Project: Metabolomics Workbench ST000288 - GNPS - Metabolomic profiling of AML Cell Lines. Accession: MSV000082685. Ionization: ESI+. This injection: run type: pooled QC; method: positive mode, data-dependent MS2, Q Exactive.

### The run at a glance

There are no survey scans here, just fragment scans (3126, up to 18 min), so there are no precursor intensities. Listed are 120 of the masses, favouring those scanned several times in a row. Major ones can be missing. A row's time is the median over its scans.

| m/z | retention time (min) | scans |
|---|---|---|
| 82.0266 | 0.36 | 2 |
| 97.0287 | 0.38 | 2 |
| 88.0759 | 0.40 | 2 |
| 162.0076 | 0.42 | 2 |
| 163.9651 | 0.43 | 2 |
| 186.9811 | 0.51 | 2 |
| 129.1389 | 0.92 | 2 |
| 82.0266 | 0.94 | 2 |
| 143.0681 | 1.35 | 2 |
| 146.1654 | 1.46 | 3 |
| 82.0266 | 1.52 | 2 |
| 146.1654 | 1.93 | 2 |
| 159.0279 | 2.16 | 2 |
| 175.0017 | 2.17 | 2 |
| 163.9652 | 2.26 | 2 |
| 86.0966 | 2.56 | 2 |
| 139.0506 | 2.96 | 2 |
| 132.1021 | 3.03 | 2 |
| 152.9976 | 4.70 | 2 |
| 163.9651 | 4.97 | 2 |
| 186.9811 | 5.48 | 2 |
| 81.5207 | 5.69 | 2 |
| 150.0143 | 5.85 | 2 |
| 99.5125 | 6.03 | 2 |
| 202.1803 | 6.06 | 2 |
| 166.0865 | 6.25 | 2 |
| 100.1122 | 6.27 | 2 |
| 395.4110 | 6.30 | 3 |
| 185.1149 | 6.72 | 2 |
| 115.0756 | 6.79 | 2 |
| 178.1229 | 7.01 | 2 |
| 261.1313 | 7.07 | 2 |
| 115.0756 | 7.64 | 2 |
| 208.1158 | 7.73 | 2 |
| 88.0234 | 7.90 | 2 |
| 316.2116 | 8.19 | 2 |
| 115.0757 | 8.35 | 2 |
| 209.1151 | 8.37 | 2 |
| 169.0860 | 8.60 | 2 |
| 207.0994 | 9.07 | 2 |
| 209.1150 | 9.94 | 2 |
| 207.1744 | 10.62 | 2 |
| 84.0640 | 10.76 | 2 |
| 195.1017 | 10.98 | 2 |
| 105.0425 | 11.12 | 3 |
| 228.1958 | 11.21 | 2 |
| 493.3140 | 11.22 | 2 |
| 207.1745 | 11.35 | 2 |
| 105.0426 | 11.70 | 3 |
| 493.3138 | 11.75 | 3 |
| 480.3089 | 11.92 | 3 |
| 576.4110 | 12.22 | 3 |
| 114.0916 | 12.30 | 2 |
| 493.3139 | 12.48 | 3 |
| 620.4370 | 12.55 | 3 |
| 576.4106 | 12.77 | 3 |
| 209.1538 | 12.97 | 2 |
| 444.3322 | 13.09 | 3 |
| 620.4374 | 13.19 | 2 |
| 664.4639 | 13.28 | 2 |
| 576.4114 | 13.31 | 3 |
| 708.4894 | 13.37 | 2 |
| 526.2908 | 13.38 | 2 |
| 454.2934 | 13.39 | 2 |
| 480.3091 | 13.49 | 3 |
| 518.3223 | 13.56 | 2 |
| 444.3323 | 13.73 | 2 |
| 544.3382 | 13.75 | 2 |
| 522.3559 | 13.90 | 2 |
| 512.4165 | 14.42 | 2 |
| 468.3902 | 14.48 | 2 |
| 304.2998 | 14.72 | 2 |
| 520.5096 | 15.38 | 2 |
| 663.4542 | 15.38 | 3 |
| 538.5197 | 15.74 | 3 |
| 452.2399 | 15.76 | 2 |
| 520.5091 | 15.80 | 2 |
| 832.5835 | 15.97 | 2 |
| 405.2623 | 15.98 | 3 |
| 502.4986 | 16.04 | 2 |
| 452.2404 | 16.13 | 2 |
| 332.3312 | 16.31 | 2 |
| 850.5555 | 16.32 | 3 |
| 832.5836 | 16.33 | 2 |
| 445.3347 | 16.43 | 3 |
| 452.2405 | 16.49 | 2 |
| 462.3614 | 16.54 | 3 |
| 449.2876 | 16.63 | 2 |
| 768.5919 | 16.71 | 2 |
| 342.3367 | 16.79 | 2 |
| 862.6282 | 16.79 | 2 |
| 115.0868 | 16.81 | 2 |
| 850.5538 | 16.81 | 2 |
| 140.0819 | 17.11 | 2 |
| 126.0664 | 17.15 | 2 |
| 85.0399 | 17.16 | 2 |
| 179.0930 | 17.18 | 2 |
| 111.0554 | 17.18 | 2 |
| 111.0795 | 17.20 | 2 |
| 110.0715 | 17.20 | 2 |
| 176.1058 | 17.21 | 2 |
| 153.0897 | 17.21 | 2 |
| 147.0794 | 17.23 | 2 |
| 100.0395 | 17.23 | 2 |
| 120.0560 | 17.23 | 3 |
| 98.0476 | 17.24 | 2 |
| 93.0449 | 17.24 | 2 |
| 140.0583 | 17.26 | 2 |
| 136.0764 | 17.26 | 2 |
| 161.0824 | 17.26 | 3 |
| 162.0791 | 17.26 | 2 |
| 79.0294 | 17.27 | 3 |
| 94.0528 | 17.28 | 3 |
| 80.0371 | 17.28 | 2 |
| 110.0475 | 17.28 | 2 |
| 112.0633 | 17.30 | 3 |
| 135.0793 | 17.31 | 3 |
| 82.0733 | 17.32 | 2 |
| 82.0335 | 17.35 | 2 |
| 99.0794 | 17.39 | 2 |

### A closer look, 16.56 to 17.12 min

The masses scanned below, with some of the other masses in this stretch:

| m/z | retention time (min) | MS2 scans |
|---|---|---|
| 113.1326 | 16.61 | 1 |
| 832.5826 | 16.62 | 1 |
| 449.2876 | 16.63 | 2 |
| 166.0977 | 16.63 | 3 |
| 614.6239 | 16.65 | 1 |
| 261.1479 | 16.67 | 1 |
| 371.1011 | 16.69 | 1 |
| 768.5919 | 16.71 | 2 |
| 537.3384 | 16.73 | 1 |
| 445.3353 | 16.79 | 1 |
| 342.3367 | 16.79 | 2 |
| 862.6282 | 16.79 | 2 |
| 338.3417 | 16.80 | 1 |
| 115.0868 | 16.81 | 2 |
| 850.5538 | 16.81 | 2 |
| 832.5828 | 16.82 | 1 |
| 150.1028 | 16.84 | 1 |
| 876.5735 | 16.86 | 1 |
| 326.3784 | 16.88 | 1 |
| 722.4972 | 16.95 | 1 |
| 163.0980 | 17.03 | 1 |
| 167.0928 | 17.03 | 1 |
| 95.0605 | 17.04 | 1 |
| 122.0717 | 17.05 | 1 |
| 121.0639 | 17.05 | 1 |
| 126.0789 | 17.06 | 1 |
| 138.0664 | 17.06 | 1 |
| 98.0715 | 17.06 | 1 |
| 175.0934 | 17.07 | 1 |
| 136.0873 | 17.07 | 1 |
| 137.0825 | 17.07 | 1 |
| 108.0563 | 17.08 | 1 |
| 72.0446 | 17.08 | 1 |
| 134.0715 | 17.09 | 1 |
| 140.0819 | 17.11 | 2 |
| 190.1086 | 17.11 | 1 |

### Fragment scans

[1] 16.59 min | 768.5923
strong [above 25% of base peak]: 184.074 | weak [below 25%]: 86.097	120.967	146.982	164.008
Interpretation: Ion formula probably C44H83NO7P+.
Assigned peaks:
184.074 C5H15NO4P+
86.097 C5H12N+

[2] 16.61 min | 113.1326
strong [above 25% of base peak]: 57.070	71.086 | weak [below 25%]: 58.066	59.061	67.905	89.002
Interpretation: Composition C8H17+; not identified further.
Assigned peaks:
71.086 C5H11+ (loss of C3H6)
57.070 C4H9+ (loss of C4H8)

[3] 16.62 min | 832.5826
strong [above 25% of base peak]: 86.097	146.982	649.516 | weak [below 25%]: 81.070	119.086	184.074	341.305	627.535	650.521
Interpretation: Ion C46H84NNaO8P+, likely [M+Na]+ of C46H84NO8P; structure open.
Assigned peaks:
341.305 C21H41O3+
146.982 C2H5NaO4P+
119.086 C9H11+
86.097 C5H12N+
81.070 C6H9+

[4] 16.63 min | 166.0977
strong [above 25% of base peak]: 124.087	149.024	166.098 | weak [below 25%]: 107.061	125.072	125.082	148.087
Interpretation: Ion C8H12N3O+, likely [M+H]+ of C8H11N3O; structure open.
Assigned peaks:
166.098 C8H12N3O+ (precursor)
148.087 C8H10N3+ (loss of H2O)
124.087 C6H10N3+ (loss of C2H2O)
107.061 C6H7N2+ (loss of C2H5NO)
Candidates for C8H11N3O [M+H]+, with the chance of each:
0.09 N-(2,5-dimethylpyrimidin-4-yl)acetamide, CC(=O)Nc1nc(C)ncc1C (in silico)
0.04 CC(=O)Nc1cnc(C)nc1C (in silico)
0.04 CC(=O)Nc1nc(C)cnc1C (in silico)
0.83 none of these

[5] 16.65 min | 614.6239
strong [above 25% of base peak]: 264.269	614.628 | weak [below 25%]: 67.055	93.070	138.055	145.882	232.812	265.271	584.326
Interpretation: Formula candidates: C42H80NO+ 0.49.

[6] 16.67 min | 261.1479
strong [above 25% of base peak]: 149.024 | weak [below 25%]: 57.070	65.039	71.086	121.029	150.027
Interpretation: Tentatively MEHP, CCCCC(CC)COC(=O)c1ccccc1C(=O)O (C16H22O4, [M+H-H2O]+).
Assigned peaks:
149.024 C8H5O3+
121.029 C7H5O2+
71.086 C5H11+
65.039 C5H5+
57.070 C4H9+
Candidates for C16H22O4 [M+H-H2O]+, with the chance of each:
0.65 MEHP, CCCCC(CC)COC(=O)c1ccccc1C(=O)O
0.09 Octyl hydrogen phthalate, CCCCCCCCOC(=O)c1ccccc1C(=O)O
0.26 none of these

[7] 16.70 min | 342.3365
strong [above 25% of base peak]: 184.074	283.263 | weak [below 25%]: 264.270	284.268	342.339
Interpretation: Tentatively hexadecanoylcholine, CCCCCCCCCCCCCCCC(=O)OCC[N+](C)(C)C or a related isomer (C21H44NO2, [M]+).
Assigned peaks:
342.339 C21H44NO2+ (precursor)
283.263 C18H35O2+ (loss of C3H9N)

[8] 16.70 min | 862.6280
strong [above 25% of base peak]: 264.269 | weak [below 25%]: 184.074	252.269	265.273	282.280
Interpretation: Ion C46H88NO13+, likely [M+H]+ of C46H87NO13; structure open.
Assigned peaks:
282.280 C18H36NO+
264.269 C18H34N+
252.269 C17H34N+

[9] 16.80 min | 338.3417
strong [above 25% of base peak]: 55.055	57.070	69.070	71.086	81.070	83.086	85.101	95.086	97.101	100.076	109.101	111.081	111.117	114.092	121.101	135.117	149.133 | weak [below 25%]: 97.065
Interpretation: FA 22:1 amide, C22H43NO, [M+H]+ (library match).
Assigned peaks:
149.133 C11H17+
135.117 C10H15+
121.101 C9H13+
114.092 C6H12NO+
111.117 C8H15+
111.081 C7H11O+
109.101 C8H13+
100.076 C5H10NO+
97.101 C7H13+
97.065 C6H9O+
95.086 C7H11+
85.101 C6H13+
83.086 C6H11+
81.070 C6H9+
71.086 C5H11+
69.070 C5H9+
57.070 C4H9+
55.055 C4H7+

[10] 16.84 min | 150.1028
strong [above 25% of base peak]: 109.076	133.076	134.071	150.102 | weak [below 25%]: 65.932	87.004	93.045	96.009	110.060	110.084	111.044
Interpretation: Composition C8H12N3+; not identified further.
Assigned peaks:
150.102 C8H12N3+ (precursor)
134.071 C7H8N3+ (loss of CH4)
133.076 C8H9N2+ (loss of NH3)
109.076 C6H9N2+ (loss of C2H3N)
93.045 C5H5N2+ (loss of C3H7N)

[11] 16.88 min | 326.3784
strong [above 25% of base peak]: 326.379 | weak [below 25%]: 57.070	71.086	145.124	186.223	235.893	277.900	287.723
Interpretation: Composition C22H48N+; not identified further.
Assigned peaks:
326.379 C22H48N+ (precursor)
186.223 C12H28N+
71.086 C5H11+
57.070 C4H9+

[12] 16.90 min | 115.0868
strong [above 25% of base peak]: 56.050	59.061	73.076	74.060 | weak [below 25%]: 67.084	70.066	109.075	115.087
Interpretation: Composition C5H11N2O+; not identified further.
Assigned peaks:
115.087 C5H11N2O+ (precursor)
74.060 C3H8NO+ (loss of C2H3N)
73.076 C3H9N2+ (loss of C2H2O)
70.066 C4H8N+ (loss of CH3NO)
59.061 C2H7N2+ (loss of C3H4O)
56.050 C3H6N+ (loss of C2H5NO)

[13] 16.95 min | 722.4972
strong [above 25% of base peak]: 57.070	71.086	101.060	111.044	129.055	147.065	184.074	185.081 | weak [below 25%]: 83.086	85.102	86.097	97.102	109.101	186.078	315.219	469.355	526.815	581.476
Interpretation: Ion formula probably C37H73NO10P+.
Assigned peaks:
185.081 C9H13O4+
184.074 C5H15NO4P+
147.065 C6H11O4+
129.055 C6H9O3+
111.044 C6H7O2+
109.101 C8H13+
101.060 C5H9O2+
97.102 C7H13+
86.097 C5H12N+
85.102 C6H13+
83.086 C6H11+
71.086 C5H11+
57.070 C4H9+

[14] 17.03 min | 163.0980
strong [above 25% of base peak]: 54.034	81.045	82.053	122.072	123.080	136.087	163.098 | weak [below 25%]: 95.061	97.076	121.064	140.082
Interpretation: Composition C8H11N4+; not identified further.
Assigned peaks:
163.098 C8H11N4+ (precursor)
136.087 C7H10N3+ (loss of HCN)
123.080 C6H9N3+•
122.072 C6H8N3+ (loss of C2H3N)
121.064 C6H7N3+•
97.076 C5H9N2+ (loss of C3H2N2)
95.061 C5H7N2+ (loss of C3H4N2)
81.045 C4H5N2+ (loss of C4H6N2)
54.034 C3H4N+

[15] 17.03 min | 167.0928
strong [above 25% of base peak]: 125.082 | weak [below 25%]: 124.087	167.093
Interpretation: Composition C7H11N4O+; not identified further.
Assigned peaks:
167.093 C7H11N4O+ (precursor)
125.082 C5H9N4+ (loss of C2H2O)
124.087 C6H10N3+ (loss of HNCO)

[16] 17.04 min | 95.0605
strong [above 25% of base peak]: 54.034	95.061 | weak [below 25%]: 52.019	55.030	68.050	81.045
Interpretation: Composition C5H7N2+; not identified further.
Assigned peaks:
95.061 C5H7N2+ (precursor)
81.045 C4H5N2+ (loss of CH2)
68.050 C4H6N+ (loss of HCN)
55.030 C2H3N2+ (loss of C3H4)
54.034 C3H4N+ (loss of C2H3N)
52.019 C3H2N+ (loss of C2H5N)

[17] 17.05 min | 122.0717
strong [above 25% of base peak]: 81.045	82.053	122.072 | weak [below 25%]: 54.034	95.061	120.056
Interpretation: Ion C6H8N3+, likely [M+H]+ of C6H7N3; structure open.
Assigned peaks:
122.072 C6H8N3+ (precursor)
95.061 C5H7N2+ (loss of HCN)
81.045 C4H5N2+ (loss of C2H3N)
54.034 C3H4N+ (loss of C3H4N2)
Candidates for C6H7N3 [M+H]+, with the chance of each:
0.07 3-(1H-imidazol-5-yl)propanenitrile, N#CCCc1cnc[nH]1
0.06 2-(2H-pyrazin-1-yl)acetonitrile, N#CCN1C=CN=CC1
0.87 none of these

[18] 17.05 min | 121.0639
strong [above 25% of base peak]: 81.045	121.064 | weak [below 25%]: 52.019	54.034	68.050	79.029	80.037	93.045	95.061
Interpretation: No annotation.

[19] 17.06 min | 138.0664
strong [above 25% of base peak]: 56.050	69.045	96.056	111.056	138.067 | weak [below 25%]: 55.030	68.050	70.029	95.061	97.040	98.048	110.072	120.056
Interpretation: Composition C6H8N3O+; not identified further.
Assigned peaks:
138.067 C6H8N3O+ (precursor)
120.056 C6H6N3+ (loss of H2O)
111.056 C5H7N2O+ (loss of HCN)
110.072 C5H8N3+ (loss of CO)
97.040 C4H5N2O+ (loss of C2H3N)
96.056 C4H6N3+ (loss of C2H2O)
95.061 C5H7N2+ (loss of HNCO)
70.029 C3H4NO+ (loss of C3H4N2)
69.045 C3H5N2+ (loss of C3H3NO)
68.050 C4H6N+ (loss of C2H2N2O)
56.050 C3H6N+ (loss of C3H2N2O)
55.030 C2H3N2+ (loss of C4H5NO)

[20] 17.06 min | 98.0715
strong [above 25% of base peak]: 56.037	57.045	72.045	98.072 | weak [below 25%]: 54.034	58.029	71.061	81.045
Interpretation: Composition C4H8N3+; not identified further.
Assigned peaks:
98.072 C4H8N3+ (precursor)
81.045 C4H5N2+ (loss of NH3)
71.061 C3H7N2+ (loss of HCN)
57.045 C2H5N2+ (loss of C2H3N)
54.034 C3H4N+ (loss of CH4N2)

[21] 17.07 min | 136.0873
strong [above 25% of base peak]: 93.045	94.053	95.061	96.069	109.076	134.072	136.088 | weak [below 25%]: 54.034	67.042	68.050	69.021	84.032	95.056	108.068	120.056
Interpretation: Composition C7H10N3+; not identified further.
Assigned peaks:
136.088 C7H10N3+ (precursor)
120.056 C6H6N3+ (loss of CH4)
109.076 C6H9N2+ (loss of HCN)
95.061 C5H7N2+ (loss of C2H3N)
94.053 C5H6N2+•
93.045 C5H5N2+ (loss of C2H5N)
68.050 C4H6N+ (loss of C3H4N2)
54.034 C3H4N+ (loss of C4H6N2)

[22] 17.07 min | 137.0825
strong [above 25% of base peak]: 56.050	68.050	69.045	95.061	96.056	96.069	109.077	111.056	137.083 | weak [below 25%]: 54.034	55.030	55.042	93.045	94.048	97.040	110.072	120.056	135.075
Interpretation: Composition C6H9N4+; not identified further.
Assigned peaks:
137.083 C6H9N4+ (precursor)
120.056 C6H6N3+ (loss of NH3)
110.072 C5H8N3+ (loss of HCN)
96.056 C4H6N3+ (loss of C2H3N)
95.061 C5H7N2+ (loss of CH2N2)
93.045 C5H5N2+ (loss of CH4N2)
69.045 C3H5N2+ (loss of C3H4N2)
68.050 C4H6N+ (loss of C2H3N3)
56.050 C3H6N+ (loss of C3H3N3)
55.030 C2H3N2+ (loss of C4H6N2)
54.034 C3H4N+ (loss of C3H5N3)

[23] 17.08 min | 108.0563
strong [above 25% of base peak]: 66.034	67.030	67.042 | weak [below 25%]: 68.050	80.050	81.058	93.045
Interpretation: Ion formula probably C5H6N3+.
Assigned peaks:
68.050 C4H6N+ (loss of CN2)
67.030 C3H3N2+ (loss of C2H3N)
66.034 C4H4N+ (loss of CH2N2)

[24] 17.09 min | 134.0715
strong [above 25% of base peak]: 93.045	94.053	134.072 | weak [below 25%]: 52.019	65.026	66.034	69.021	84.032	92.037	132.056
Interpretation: Composition C7H8N3+; not identified further.
Assigned peaks:
134.072 C7H8N3+ (precursor)
94.053 C5H6N2+•
93.045 C5H5N2+ (loss of C2H3N)
66.034 C4H4N+ (loss of C3H4N2)
52.019 C3H2N+ (loss of C4H6N2)

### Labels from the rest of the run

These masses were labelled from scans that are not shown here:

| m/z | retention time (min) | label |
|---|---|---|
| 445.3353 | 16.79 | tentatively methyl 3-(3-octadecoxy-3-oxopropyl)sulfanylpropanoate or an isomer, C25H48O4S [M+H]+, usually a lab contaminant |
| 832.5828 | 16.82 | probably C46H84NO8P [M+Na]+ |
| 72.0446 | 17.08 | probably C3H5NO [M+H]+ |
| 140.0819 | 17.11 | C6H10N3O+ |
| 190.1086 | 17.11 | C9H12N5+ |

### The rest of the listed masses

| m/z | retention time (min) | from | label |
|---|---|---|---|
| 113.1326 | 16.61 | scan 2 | C8H17+ |
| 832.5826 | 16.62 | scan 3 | probably C46H84NO8P [M+Na]+ |
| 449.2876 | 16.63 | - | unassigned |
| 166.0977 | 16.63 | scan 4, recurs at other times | probably C8H11N3O [M+H]+ (perhaps background, or a peak's tail) |
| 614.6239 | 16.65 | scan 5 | unassigned |
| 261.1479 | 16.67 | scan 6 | tentatively MEHP, C16H22O4 [M+H-H2O]+, usually a lab contaminant |
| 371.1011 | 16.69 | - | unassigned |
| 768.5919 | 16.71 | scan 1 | tentatively C44H83NO7P+ |
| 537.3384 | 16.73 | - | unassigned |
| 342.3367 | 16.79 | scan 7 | tentatively hexadecanoylcholine or an isomer, C21H44NO2 [M]+ |
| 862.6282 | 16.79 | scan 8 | probably C46H87NO13 [M+H]+ |
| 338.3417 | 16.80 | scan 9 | putatively FA 22:1 amide, C22H43NO [M+H]+, usually a lab contaminant |
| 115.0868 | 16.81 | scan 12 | C5H11N2O+ |
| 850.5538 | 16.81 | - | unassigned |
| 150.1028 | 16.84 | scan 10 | C8H12N3+ |
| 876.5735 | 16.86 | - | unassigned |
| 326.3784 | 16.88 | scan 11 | C22H48N+ |
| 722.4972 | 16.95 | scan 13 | tentatively C37H73NO10P+ |
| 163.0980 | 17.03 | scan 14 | C8H11N4+ |
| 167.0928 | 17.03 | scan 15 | C7H11N4O+ |
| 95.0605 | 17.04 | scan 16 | C5H7N2+ |
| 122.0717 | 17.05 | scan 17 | probably C6H7N3 [M+H]+ |
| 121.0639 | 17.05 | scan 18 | unassigned |
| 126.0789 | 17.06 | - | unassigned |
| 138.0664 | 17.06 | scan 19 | C6H8N3O+ |
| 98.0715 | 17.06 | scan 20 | C4H8N3+ |
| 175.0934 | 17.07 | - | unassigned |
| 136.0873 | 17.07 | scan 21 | C7H10N3+ |
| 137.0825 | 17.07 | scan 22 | C6H9N4+ |
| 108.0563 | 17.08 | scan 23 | tentatively C5H6N3+ |
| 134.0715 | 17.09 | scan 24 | C7H8N3+ |